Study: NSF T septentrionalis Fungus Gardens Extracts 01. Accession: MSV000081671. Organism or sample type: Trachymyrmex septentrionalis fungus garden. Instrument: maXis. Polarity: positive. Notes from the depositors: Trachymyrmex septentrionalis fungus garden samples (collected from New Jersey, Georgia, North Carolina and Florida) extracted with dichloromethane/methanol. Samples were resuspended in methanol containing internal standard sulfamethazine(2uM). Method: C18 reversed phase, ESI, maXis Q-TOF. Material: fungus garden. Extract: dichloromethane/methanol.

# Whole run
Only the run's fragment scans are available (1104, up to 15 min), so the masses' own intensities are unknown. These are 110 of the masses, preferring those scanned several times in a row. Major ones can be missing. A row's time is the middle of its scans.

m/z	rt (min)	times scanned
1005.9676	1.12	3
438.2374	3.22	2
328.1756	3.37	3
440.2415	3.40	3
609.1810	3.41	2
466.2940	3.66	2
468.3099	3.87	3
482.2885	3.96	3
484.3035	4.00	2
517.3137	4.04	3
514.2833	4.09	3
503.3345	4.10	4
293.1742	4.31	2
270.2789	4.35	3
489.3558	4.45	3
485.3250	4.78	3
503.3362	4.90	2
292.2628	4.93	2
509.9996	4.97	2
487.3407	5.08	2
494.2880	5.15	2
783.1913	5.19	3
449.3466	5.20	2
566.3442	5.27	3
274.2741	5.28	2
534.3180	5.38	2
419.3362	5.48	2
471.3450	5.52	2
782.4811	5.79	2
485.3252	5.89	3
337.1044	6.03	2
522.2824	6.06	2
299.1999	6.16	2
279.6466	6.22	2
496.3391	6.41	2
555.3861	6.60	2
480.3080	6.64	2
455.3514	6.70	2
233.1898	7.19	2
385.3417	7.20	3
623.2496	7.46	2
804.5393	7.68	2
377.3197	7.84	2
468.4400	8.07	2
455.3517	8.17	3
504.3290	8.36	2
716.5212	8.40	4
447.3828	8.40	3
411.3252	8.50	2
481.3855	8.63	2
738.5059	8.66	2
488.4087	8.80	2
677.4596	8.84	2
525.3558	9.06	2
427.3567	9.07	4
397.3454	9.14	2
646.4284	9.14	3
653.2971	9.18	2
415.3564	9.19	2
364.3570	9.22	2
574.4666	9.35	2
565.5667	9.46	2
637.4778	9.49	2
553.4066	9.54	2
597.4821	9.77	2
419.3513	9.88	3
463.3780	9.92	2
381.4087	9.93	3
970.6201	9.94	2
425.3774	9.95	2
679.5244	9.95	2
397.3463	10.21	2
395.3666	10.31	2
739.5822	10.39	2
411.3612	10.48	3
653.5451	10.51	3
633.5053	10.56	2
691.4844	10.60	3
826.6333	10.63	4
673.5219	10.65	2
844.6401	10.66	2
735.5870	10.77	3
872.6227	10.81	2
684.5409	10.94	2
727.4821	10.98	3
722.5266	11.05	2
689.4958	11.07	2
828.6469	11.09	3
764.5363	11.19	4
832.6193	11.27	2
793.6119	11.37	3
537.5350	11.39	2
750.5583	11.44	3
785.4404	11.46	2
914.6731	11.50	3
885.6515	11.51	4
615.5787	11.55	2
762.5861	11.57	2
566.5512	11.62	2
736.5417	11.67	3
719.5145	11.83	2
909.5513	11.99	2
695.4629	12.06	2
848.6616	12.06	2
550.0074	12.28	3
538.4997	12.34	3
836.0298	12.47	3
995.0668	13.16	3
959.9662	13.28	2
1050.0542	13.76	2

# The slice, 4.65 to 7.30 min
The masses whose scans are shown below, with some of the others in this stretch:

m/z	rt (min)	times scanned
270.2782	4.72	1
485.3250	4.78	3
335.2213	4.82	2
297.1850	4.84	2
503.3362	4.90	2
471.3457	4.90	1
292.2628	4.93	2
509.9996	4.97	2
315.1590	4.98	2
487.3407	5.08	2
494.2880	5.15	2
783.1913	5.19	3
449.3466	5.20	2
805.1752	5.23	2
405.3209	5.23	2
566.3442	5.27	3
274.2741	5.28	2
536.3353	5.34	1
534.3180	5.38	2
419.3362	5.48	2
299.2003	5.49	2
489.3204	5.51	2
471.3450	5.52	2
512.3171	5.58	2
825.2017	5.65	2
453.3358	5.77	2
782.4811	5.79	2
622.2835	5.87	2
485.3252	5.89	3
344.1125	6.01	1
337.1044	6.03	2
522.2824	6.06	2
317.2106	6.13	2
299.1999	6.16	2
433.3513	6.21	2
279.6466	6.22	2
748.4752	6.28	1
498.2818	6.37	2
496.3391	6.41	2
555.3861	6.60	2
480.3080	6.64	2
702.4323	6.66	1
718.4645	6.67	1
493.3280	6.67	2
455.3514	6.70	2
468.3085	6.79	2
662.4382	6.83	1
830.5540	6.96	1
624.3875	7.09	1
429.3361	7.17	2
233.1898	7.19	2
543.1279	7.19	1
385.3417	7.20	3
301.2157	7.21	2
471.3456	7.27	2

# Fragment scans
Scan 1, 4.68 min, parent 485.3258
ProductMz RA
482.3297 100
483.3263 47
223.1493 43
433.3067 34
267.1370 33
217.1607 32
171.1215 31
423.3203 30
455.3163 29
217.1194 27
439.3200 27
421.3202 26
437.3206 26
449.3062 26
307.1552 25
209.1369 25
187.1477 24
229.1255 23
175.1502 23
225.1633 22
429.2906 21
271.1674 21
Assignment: Best ion formula, uncertain: C30H45O5+. Much of the strong signal is not assigned to this ion.

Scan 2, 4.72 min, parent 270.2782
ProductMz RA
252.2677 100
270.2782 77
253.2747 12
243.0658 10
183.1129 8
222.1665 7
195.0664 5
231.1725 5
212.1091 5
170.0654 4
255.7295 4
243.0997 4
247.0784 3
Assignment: Best ion formula, uncertain: C17H36NO+.
Assigned peaks:
252.2677: C17H34N+ (H2O lost)
270.2782: C17H36NO+ (precursor)

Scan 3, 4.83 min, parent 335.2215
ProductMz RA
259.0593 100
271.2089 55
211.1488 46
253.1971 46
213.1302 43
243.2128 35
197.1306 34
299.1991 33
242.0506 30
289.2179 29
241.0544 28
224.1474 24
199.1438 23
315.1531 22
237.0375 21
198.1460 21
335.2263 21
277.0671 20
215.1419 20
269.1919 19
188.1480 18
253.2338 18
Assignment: The ion is C20H31O4+. Much of the strong signal is not assigned to this ion.

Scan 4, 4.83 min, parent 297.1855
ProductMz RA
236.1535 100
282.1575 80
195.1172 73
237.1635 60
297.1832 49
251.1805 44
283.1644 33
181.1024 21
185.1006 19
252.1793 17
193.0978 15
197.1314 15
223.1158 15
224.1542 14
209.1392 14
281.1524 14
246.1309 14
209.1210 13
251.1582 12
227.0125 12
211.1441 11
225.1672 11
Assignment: Neutral losses: CH2O2 to 251.1805, C2H4O2 to 237.1635.

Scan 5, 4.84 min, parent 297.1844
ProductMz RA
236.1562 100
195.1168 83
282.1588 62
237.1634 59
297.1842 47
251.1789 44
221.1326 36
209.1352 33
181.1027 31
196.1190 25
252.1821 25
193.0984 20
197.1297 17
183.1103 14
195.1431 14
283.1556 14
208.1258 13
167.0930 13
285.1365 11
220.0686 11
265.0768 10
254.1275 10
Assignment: The ion is C20H25O2+. This ion alone may not settle the call.
Assigned peaks:
195.1168: C15H15+
221.1326: C17H17+ (C3H8O2 lost)
236.1562: C18H20+•
237.1634: C18H21+ (C2H4O2 lost)
251.1789: C19H23+ (CH2O2 lost)
297.1842: C20H25O2+ (precursor)

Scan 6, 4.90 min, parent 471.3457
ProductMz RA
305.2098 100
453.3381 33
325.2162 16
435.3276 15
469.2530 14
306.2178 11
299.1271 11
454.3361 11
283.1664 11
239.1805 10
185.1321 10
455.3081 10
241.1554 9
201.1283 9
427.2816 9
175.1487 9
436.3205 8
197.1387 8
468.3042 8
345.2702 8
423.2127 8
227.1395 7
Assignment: The ion is C30H47O4+.
Assigned peaks:
175.1487: C13H19+
185.1321: C14H17+
305.2098: C19H29O3+
306.2178: C19H30O3+•
325.2162: C22H29O2+
453.3381: C30H45O3+ (H2O lost)

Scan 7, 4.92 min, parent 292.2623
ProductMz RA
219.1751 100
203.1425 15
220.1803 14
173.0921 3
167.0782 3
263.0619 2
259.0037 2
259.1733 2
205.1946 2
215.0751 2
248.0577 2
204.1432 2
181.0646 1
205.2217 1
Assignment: The ion is C19H34NO+. Likely class: Benzene and substituted derivatives.
Assigned peaks:
219.1751: C15H23O+ (C4H11N lost)

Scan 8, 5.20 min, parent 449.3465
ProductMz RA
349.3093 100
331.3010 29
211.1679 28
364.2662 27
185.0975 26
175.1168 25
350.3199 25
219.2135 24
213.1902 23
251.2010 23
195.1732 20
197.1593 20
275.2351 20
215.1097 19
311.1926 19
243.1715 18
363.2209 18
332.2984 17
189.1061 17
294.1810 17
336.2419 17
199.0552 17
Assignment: Best ion formula, uncertain: C24H49O7+. Much of the strong signal is not assigned to this ion.

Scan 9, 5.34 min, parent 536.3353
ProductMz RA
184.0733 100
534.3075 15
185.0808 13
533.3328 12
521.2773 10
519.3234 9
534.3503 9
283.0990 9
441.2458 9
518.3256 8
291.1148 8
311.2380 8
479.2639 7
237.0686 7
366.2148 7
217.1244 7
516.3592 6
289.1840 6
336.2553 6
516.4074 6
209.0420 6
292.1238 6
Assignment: Best ion formula, uncertain: C26H51NO8P+. Likely class: Glycerophospholipids.
Assigned peaks:
184.0733: C5H15NO4P+
185.0808: C9H13O4+
291.1148: C16H20O3P+
518.3256: C26H49NO7P+ (H2O lost)

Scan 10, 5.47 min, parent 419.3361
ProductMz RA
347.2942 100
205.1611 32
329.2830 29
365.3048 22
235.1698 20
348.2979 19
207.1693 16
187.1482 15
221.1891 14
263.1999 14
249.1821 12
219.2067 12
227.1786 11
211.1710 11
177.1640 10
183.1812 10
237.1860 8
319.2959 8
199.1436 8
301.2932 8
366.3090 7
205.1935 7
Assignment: Best ion formula, uncertain: C23H47O6+.
Assigned peaks:
177.1640: C13H21+
187.1482: C14H19+
221.1891: C15H25O+
227.1786: C17H23+
329.2830: C23H37O+
347.2942: C23H39O2+
365.3048: C23H41O3+ (3 H2O lost)

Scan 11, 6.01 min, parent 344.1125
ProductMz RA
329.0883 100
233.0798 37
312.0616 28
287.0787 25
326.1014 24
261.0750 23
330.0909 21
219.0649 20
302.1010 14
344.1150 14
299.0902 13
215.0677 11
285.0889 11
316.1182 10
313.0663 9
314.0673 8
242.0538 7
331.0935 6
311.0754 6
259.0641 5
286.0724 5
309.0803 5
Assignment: [M+H]+ of C18H17NO6; probably Usenamine A, CC(=O)c1c(O)c(C)c(O)c2c1OC1=CC(=O)C(=C(C)N)C(=O)C12C or a near isomer. Likely class: Benzene and substituted derivatives.
Assigned peaks:
219.0649: C12H11O4+
233.0798: C13H13O4+
261.0750: C14H13O5+ (C4H5NO lost)
287.0787: C15H13NO5+•
299.0902: C17H15O5+ (CH3NO lost)
302.1010: C16H16NO5+ (C2H2O lost)
312.0616: C17H12O6+•
316.1182: C17H18NO5+ (CO lost)
326.1014: C18H16NO5+ (H2O lost)
329.0883: C17H15NO6+•
344.1150: C18H18NO6+ (precursor)
Structure candidates for C18H17NO6 [M+H]+, most likely first:
0.47 Usenamine A, CC(=O)c1c(O)c(C)c(O)c2c1OC1=CC(=O)C(=C(C)N)C(=O)C12C
0.53 something else

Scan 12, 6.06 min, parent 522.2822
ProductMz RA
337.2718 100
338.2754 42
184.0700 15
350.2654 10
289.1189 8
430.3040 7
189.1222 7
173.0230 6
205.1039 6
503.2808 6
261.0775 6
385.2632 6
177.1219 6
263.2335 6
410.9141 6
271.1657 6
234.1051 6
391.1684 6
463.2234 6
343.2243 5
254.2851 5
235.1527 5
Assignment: The ion is C24H45NO9P+. Likely class: Glycerophospholipids.
Assigned peaks:
235.1527: C11H23O5+
254.2851: C17H36N+
271.1657: C11H28O5P+
289.1189: C13H22O5P+
337.2718: C21H37O3+
343.2243: C15H36O6P+
391.1684: C21H28O5P+

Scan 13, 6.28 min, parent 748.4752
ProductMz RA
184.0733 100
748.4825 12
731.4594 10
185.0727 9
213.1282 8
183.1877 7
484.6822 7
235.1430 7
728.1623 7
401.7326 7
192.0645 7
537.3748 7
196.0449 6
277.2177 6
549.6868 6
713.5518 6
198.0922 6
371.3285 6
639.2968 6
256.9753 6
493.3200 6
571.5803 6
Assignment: Best ion formula, uncertain: C38H71NO11P+.
Assigned peaks:
184.0733: C5H15NO4P+
192.0645: C10H10NO3+
196.0449: C5H10NO7+
213.1282: C15H17O+
748.4825: C38H71NO11P+ (precursor)

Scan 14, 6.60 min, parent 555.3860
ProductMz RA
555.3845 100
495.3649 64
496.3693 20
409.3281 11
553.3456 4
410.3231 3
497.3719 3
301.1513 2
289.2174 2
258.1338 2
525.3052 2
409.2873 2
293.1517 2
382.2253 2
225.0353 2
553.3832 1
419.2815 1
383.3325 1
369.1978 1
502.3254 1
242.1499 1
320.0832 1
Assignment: Neutral losses: C2H4O2 to 495.3649, C6H10O4 to 409.3281.

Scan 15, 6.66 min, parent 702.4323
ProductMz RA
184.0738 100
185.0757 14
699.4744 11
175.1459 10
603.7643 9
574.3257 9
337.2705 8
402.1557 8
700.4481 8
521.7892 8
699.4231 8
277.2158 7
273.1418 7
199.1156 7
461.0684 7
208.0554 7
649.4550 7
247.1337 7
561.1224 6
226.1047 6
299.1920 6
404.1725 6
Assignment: Probably PS 30:3, C36H64NO10P, as [M+H]+.
Assigned peaks:
184.0738: C5H15NO4P+
247.1337: C15H19O3+
277.2158: C18H29O2+

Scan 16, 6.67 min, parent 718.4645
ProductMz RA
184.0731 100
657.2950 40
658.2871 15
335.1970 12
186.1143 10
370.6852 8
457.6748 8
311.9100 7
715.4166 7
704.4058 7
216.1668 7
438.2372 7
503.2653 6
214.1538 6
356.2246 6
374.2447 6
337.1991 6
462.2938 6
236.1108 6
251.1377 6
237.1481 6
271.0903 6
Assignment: Probably PS 31:2, C37H68NO10P, as [M+H]+.
Assigned peaks:
184.0731: C5H15NO4P+
237.1481: C14H21O3+
335.1970: C16H32O5P+
337.1991: C19H29O5+
374.2447: C19H37NO4P+

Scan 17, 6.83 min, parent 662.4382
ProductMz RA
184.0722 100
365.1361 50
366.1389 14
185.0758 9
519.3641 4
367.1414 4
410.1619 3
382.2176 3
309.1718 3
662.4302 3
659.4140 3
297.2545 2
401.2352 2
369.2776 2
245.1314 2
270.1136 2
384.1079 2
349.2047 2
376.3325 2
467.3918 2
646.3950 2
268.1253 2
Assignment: Best ion formula, uncertain: C34H65NO9P+. Likely class: Glycerophospholipids.
Assigned peaks:
184.0722: C5H15NO4P+
365.1361: C15H26O8P+

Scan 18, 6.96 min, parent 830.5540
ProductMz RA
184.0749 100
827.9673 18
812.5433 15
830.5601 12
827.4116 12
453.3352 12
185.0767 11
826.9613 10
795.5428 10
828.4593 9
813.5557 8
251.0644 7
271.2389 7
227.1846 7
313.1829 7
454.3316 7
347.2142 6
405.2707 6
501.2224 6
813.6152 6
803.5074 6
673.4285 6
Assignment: The ion is C44H81NO11P+.
Assigned peaks:
184.0749: C12H10NO+
454.3316: C29H44NO3+
501.2224: C24H38O9P+
812.5433: C44H79NO10P+ (H2O lost)
830.5601: C44H81NO11P+ (precursor)

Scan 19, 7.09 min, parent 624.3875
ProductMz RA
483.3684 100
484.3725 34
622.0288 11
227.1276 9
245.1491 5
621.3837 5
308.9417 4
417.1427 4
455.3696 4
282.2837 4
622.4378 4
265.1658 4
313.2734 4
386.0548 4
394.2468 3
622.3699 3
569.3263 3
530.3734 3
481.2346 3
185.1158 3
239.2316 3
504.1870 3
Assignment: The ion is C30H59NO10P+. Likely class: Glycerophospholipids.
Assigned peaks:
227.1276: C12H19O4+
483.3684: C28H51O6+

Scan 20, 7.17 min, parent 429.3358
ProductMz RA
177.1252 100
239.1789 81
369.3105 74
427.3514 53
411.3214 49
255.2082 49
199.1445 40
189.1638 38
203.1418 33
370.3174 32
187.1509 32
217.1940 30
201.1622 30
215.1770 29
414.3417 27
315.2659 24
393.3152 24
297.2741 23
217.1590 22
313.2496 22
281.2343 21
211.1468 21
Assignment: The ion is C28H45O3+. Much of the strong signal is not assigned to this ion.

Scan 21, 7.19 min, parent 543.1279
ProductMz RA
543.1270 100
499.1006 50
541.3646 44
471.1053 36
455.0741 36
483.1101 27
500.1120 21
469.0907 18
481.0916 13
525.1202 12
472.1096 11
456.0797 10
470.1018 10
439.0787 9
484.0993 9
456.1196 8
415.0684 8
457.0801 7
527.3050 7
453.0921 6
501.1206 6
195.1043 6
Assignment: C30H23O10+; most likely C30H22O10 as [M+H]+. No structure assigned.
Assigned peaks:
439.0787: C26H15O7+
455.0741: C26H15O8+ (C4H8O2 lost)
456.1196: C27H20O7+•
469.0907: C27H17O8+ (C3H6O2 lost)
471.1053: C27H19O8+ (C3H4O2 lost)
481.0916: C28H17O8+ (C2H6O2 lost)
499.1006: C28H19O9+ (C2H4O lost)
500.1120: C28H20O9+•
543.1270: C30H23O10+ (precursor)
Structure candidates for C30H22O10 [M+H]+, most likely first:
0.20 CC1OC(C)C2(O)Oc3cc(=O)c4c(O)c5c6c7c8c(cc(=O)c9c(O)c1c2c(c3c47)c98)OC6(O)C(C)OC5C
0.08 COc1c(O)c2c(=O)cc(OC)c3c4c(OC)cc(=O)c5c6c(c7c(c(c1C(C(C)=O)C7C(C)=O)c23)c54)OCO6
0.72 something else

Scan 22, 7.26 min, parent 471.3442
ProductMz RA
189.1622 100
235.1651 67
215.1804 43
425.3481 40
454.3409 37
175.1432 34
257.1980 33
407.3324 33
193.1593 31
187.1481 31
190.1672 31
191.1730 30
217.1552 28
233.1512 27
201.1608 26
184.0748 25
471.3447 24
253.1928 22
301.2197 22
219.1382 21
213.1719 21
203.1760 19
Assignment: Best ion formula, uncertain: C30H47O4+. A better scan would help confirm this. Much of the strong signal is not assigned to this ion.

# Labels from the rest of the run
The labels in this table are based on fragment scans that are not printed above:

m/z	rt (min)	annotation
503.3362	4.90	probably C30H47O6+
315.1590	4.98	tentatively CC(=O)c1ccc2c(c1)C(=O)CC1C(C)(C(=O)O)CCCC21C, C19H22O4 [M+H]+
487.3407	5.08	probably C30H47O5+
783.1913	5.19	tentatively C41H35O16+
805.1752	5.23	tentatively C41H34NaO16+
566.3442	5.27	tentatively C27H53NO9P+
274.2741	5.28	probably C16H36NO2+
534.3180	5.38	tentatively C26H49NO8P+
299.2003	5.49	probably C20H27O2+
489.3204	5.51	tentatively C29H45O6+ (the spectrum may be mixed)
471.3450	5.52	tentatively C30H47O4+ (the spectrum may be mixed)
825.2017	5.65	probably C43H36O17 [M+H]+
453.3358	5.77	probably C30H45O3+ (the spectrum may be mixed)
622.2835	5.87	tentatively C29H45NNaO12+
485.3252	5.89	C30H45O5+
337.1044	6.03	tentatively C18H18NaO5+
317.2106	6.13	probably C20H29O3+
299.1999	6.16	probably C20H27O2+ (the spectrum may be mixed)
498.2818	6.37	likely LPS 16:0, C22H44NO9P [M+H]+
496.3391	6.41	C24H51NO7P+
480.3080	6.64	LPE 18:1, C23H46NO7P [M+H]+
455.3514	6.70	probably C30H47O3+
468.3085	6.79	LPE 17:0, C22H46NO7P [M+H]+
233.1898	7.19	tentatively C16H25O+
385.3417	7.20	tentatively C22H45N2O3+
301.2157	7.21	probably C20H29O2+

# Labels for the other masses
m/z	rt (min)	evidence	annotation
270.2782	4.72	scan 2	tentatively C17H36NO+
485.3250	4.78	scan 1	tentatively C30H45O5+ (the spectrum may be mixed)
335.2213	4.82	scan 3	probably C20H31O4+ (the spectrum may be mixed)
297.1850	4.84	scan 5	probably C20H25O2+
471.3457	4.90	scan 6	C30H47O4+
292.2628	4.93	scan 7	C19H34NO+
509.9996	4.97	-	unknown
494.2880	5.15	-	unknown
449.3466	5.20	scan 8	tentatively C24H49O7+ (the spectrum may be mixed)
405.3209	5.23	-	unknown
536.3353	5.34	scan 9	tentatively C26H51NO8P+
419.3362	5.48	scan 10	tentatively C23H47O6+
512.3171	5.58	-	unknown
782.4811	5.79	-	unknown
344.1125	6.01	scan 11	likely Usenamine A or an isomer, C18H17NO6 [M+H]+
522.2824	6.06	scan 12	C24H45NO9P+
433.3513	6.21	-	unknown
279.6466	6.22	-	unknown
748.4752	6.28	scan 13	tentatively C38H71NO11P+
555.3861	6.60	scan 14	unknown
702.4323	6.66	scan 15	likely PS 30:3, C36H64NO10P [M+H]+
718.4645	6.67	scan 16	likely PS 31:2, C37H68NO10P [M+H]+
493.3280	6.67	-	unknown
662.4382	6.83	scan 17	tentatively C34H65NO9P+
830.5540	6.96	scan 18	C44H81NO11P+
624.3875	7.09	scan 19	C30H59NO10P+
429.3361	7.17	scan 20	probably C28H45O3+ (the spectrum may be mixed)
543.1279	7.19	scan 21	probably C30H22O10 [M+H]+
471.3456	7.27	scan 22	tentatively C30H47O4+ (the spectrum may be mixed)